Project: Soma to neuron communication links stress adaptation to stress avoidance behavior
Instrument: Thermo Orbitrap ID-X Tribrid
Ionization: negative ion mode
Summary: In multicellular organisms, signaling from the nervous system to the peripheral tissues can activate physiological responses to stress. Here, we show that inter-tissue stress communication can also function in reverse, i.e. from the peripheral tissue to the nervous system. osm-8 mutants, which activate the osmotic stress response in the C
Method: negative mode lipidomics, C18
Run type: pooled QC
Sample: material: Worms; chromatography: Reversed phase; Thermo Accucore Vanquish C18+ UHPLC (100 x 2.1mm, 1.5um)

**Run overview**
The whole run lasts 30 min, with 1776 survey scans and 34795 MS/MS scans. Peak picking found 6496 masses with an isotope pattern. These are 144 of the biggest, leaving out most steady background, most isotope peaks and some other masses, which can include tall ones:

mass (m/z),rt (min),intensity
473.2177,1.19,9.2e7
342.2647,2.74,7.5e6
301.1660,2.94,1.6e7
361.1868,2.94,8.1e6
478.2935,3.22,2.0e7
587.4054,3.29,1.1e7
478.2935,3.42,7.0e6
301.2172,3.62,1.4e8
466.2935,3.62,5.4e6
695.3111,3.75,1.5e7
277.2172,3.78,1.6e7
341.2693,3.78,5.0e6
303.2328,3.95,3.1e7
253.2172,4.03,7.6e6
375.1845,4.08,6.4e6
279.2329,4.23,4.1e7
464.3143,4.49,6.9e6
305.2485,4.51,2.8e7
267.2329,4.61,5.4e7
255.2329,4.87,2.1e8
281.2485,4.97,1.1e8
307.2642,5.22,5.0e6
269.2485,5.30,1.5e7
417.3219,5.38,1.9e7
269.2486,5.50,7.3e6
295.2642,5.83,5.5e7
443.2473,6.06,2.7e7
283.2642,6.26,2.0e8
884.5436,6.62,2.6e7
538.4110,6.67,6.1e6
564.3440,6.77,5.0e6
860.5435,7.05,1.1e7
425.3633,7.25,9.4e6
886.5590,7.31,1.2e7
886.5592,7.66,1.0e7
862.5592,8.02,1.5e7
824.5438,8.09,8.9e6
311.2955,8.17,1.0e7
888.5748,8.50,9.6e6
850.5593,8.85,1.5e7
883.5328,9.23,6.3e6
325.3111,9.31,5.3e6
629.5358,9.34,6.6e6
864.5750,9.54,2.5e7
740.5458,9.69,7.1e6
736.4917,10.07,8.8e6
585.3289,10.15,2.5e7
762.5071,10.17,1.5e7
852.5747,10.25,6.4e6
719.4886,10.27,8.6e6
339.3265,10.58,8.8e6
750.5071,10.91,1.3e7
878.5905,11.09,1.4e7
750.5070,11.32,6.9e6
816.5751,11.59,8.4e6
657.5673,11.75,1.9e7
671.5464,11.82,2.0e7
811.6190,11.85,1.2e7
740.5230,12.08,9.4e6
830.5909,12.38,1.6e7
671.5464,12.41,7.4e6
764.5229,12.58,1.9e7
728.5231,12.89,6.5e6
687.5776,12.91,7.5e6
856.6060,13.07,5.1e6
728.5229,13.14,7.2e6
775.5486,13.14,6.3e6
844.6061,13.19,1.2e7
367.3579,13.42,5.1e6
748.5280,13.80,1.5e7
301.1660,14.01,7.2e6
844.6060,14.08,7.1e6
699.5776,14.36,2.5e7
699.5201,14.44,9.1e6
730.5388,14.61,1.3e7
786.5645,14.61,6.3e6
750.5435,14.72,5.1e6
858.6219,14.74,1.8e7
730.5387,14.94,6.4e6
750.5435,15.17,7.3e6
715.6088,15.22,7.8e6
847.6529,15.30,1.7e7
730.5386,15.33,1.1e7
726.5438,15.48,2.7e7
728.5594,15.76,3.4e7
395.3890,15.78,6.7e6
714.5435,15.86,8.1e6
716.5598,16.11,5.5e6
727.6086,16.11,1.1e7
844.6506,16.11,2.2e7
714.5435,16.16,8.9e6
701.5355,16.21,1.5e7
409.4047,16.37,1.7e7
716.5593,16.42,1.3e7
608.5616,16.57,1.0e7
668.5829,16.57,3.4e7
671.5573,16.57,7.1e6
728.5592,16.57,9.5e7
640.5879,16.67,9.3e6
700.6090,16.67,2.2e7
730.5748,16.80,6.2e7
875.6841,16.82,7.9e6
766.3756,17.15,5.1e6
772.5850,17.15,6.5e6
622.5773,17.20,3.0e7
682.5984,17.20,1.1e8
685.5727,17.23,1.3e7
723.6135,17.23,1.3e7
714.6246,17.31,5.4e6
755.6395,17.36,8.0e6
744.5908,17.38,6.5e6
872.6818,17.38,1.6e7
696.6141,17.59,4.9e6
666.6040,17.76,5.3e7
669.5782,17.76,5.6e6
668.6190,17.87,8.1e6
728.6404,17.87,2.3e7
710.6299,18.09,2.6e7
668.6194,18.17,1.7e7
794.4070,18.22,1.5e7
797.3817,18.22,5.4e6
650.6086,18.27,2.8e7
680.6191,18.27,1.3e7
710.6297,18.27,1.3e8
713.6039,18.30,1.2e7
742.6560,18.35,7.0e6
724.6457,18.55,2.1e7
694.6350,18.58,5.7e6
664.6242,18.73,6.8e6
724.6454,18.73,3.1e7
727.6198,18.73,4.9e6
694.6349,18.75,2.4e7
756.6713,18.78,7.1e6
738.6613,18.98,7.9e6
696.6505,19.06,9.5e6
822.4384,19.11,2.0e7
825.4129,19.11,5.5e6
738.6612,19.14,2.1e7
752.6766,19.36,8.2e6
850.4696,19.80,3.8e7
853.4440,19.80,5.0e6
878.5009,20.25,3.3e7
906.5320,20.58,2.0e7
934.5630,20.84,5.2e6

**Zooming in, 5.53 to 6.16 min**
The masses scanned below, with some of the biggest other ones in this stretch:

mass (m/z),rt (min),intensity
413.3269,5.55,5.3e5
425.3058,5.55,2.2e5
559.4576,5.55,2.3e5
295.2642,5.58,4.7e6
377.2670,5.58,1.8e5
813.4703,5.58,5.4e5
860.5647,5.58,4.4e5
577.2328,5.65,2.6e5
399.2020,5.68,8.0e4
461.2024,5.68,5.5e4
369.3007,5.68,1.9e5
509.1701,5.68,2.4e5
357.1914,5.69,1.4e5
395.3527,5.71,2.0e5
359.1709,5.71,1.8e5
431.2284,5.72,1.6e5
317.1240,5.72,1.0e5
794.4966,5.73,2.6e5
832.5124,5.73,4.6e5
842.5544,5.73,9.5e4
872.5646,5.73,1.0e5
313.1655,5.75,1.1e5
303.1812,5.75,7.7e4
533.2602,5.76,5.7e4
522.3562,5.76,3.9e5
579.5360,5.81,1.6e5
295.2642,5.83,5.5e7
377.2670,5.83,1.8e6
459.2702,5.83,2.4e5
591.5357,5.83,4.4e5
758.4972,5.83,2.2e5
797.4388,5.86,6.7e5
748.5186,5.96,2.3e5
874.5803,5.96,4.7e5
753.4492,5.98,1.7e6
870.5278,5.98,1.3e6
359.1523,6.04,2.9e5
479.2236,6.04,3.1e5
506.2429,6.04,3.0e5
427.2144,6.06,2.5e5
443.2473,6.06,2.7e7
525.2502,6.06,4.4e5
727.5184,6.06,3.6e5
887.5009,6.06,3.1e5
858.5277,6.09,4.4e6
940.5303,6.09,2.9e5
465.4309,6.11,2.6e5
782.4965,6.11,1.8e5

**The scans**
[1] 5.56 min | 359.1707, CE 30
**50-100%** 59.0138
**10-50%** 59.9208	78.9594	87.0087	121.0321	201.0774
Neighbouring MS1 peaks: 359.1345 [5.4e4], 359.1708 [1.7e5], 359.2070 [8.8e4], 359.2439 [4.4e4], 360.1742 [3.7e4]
Tentative composition C17H27O8-. The spectrum may be mixed.
Peak formulas, by exact mass: 201.0774: C9H13O5-; 87.0087: C3H3O3-; 59.0138: C2H3O2-

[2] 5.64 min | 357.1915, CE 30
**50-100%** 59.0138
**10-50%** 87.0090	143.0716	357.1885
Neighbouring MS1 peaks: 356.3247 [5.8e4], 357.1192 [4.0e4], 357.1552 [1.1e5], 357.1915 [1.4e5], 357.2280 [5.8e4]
Tentative composition C18H29O7-. The spectrum may be mixed.
Peak formulas, by exact mass: 357.1885: C18H29O7- (precursor); 143.0716: C7H11O3-; 87.0090: C3H3O3-; 59.0138: C2H3O2-

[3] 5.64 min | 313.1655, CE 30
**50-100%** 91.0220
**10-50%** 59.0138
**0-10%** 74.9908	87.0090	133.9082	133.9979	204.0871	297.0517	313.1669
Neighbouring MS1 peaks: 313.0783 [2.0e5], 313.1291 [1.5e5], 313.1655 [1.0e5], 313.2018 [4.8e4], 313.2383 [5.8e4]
Tentative composition C16H25O6-. A better scan would help confirm this. Much of the strong signal is not assigned to this ion. The spectrum may be mixed.

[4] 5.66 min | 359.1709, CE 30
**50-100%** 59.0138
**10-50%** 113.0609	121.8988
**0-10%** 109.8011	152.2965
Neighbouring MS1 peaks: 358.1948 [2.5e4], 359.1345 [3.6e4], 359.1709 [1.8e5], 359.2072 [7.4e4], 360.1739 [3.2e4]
Tentative composition C17H27O8-.
Peak formulas, by exact mass: 113.0609: C6H9O2-; 59.0138: C2H3O2-

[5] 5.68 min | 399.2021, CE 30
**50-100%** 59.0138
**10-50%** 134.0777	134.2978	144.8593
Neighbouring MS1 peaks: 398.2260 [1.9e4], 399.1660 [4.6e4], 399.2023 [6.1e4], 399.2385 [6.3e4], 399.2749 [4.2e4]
Tentative composition C20H31O8-. The spectrum may be mixed.
Peak formulas, by exact mass: 59.0138: C2H3O2-

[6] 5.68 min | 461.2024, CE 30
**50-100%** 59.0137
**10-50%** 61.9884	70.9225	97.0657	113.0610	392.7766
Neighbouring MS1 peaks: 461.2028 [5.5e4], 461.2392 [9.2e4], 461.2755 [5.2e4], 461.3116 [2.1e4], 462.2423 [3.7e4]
The ion is C21H33O11-. A better scan would help confirm this. The spectrum may be mixed.
Peak formulas, by exact mass: 113.0610: C6H9O2-; 97.0657: C6H9O-; 59.0137: C2H3O2-

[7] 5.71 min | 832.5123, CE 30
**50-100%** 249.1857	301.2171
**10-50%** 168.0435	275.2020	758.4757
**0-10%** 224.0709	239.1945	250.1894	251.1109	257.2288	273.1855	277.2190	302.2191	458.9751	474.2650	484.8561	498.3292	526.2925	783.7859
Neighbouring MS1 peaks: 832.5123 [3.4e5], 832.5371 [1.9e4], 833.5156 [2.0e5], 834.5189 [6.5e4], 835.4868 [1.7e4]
Fragments are those of a phosphatidylcholine. Mass fits PC 16:3_20:5, C44H72NO8P, as [M+CH3COO]-.
Peak formulas, by exact mass: 758.4757: C43H69NO8P- (C3H6O2 lost); 526.2925: C27H45NO7P-; 301.2171: C20H29O2-; 275.2020: C18H27O2-; 249.1857: C16H25O2-; 224.0709: C14H10NO2-; 168.0435: C4H11NO4P-

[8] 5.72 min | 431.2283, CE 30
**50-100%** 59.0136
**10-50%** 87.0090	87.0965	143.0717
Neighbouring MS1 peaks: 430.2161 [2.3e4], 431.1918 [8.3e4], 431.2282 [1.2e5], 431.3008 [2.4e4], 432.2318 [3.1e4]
Tentative composition C21H35O9-. The spectrum may be mixed.
Peak formulas, by exact mass: 143.0717: C7H11O3-; 87.0090: C3H3O3-; 59.0136: C2H3O2-

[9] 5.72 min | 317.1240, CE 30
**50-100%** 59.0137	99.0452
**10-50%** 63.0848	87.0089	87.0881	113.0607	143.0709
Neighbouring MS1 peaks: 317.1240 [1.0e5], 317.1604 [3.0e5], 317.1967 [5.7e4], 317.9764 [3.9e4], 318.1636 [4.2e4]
The ion is C14H21O8-. A better scan would help confirm this. The spectrum may be mixed.
Peak formulas, by exact mass: 143.0709: C7H11O3-; 113.0607: C6H9O2-; 99.0452: C5H7O2-; 87.0089: C3H3O3-; 59.0137: C2H3O2-

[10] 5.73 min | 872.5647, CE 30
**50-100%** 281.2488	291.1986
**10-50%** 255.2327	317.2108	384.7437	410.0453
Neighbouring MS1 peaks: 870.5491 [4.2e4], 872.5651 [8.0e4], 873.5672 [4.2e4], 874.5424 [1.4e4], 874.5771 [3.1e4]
Tentative composition C46H83NO12P-. A better scan would help confirm this.
Peak formulas, by exact mass: 291.1986: C21H25N-•; 281.2488: C18H33O2-; 255.2327: C16H31O2-

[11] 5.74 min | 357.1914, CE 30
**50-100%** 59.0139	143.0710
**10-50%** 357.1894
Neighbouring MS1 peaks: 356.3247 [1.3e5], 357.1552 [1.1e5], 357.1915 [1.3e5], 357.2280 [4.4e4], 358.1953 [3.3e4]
Tentative composition C18H29O7-. The spectrum may be mixed.
Peak formulas, by exact mass: 357.1894: C18H29O7- (precursor); 143.0710: C7H11O3-; 59.0139: C2H3O2-

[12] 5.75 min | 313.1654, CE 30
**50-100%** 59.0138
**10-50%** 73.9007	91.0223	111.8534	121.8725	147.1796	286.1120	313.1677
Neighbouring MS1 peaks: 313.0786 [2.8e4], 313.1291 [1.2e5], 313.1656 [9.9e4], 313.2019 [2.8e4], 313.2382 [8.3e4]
Tentative composition C16H25O6-. A better scan would help confirm this. The spectrum may be mixed.

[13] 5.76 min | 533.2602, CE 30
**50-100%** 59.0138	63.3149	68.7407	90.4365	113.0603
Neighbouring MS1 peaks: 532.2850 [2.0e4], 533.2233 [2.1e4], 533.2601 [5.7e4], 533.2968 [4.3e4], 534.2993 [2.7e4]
Tentative composition C25H41O12-. Another ion of the same compound would help confirm this. The spectrum may be mixed.

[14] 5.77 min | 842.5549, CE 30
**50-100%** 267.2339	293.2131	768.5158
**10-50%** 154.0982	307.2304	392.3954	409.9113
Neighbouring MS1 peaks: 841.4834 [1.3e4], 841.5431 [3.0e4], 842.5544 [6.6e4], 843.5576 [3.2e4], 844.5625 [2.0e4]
The ion is C45H81NO11P-. Class: Glycerophospholipids.
Peak formulas, by exact mass: 307.2304: C22H29N-•; 293.2131: C18H29O3-; 267.2339: C17H31O2-

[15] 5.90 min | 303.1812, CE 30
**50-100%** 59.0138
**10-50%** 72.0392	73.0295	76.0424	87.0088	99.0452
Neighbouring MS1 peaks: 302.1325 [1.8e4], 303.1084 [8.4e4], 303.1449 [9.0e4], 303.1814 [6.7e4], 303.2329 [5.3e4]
Tentative composition C15H27O6-. The spectrum may be mixed.
Peak formulas, by exact mass: 99.0452: C5H7O2-; 87.0088: C3H3O3-; 73.0295: C3H5O2-; 59.0138: C2H3O2-

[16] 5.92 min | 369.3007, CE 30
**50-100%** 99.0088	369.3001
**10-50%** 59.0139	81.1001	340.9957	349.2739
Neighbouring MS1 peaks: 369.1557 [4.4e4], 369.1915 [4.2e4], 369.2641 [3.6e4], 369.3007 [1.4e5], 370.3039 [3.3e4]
Ion C22H41O4-, likely [M-H]- of C22H42O4; structure open. The spectrum may be mixed.
Peak formulas, by exact mass: 369.3001: C22H41O4- (precursor); 99.0088: C4H3O3-; 59.0139: C2H3O2-
Chance of each structure for C22H42O4 [M-H]-: 0.28 4-octadecoxy-4-oxobutanoic acid, CCCCCCCCCCCCCCCCCCOC(=O)CCC(=O)O; 0.14 4-(16-methylheptadecoxy)-4-oxobutanoic acid, CC(C)CCCCCCCCCCCCCCCOC(=O)CCC(=O)O; 0.05 4-octadecan-9-yloxy-4-oxobutanoic acid, CCCCCCCCCC(CCCCCCCC)OC(=O)CCC(=O)O; 0.53 other

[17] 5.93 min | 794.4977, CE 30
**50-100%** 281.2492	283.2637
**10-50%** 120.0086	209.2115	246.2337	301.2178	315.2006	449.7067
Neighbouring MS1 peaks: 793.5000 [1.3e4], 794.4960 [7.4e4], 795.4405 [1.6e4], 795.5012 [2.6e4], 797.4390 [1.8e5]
Tentative composition C43H73NO10P-. Class: Glycerophospholipids. A better scan would help confirm this.
Peak formulas, by exact mass: 301.2178: C20H29O2-; 283.2637: C18H35O2-; 281.2492: C18H33O2-

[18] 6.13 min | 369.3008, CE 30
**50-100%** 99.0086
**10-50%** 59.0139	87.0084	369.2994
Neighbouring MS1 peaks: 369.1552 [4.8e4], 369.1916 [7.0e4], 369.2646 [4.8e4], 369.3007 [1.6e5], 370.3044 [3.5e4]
The ion is C22H41O4-.
Peak formulas, by exact mass: 369.2994: C22H41O4- (precursor); 99.0086: C4H3O3-; 87.0084: C3H3O3-; 59.0139: C2H3O2-

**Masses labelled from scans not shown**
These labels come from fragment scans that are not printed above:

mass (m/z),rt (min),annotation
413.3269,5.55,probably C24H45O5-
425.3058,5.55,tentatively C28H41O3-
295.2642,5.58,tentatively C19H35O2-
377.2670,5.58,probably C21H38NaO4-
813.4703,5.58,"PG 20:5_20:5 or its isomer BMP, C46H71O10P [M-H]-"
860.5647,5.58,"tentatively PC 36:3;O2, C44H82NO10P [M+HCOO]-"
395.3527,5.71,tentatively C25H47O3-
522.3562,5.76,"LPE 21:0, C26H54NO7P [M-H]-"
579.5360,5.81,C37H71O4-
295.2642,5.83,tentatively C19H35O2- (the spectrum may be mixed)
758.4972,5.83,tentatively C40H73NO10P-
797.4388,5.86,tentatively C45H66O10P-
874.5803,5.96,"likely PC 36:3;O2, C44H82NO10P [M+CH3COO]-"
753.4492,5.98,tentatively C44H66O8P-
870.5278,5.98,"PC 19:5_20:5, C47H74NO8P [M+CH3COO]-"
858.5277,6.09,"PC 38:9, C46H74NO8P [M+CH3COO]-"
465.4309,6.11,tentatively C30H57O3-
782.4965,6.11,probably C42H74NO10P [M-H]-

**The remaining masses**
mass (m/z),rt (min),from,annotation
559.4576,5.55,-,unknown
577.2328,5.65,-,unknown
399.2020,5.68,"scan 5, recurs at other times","tentatively C20H31O8- (the spectrum may be mixed) (perhaps background, or a peak's tail)"
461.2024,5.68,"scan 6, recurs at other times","probably C21H33O11- (the spectrum may be mixed) (perhaps background, or a peak's tail)"
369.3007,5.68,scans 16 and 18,probably C22H42O4 [M-H]- (the spectrum may be mixed)
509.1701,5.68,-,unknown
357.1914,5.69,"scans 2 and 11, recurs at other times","tentatively C18H29O7- (the spectrum may be mixed) (perhaps background, or a peak's tail)"
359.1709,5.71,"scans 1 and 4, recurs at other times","tentatively C17H27O8- (the spectrum may be mixed) (perhaps background, or a peak's tail)"
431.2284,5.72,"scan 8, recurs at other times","tentatively C21H35O9- (the spectrum may be mixed) (perhaps background, or a peak's tail)"
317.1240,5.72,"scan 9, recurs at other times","probably C14H21O8- (the spectrum may be mixed) (perhaps background, or a peak's tail)"
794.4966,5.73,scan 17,tentatively C43H73NO10P-
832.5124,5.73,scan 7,"PC 16:3_20:5, C44H72NO8P [M+CH3COO]-"
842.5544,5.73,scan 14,C45H81NO11P-
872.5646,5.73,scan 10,tentatively C46H83NO12P-
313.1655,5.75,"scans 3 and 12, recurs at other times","tentatively C16H25O6- (the spectrum may be mixed) (perhaps background, or a peak's tail)"
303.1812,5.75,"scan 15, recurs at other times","tentatively C15H27O6- (the spectrum may be mixed) (perhaps background, or a peak's tail)"
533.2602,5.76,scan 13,tentatively C25H41O12- (the spectrum may be mixed)
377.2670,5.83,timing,probably [M-H+CH3COONa]- of the molecule that gives 295.2642 (tentatively C19H36O2)
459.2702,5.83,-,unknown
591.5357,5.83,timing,probably [2M-H]- of the molecule that gives 295.2642 (tentatively C19H36O2)
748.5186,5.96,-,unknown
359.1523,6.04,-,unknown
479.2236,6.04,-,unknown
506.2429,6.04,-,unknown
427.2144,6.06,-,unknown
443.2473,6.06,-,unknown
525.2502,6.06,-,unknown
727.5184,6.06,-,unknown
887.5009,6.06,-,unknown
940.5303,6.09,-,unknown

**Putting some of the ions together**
- At 5.83 min, 3 masses probably come from one molecule, C19H36O2: 295.2642 [M-H]-, 377.2670 [M-H+CH3COONa]- and 591.5357 [2M-H]-.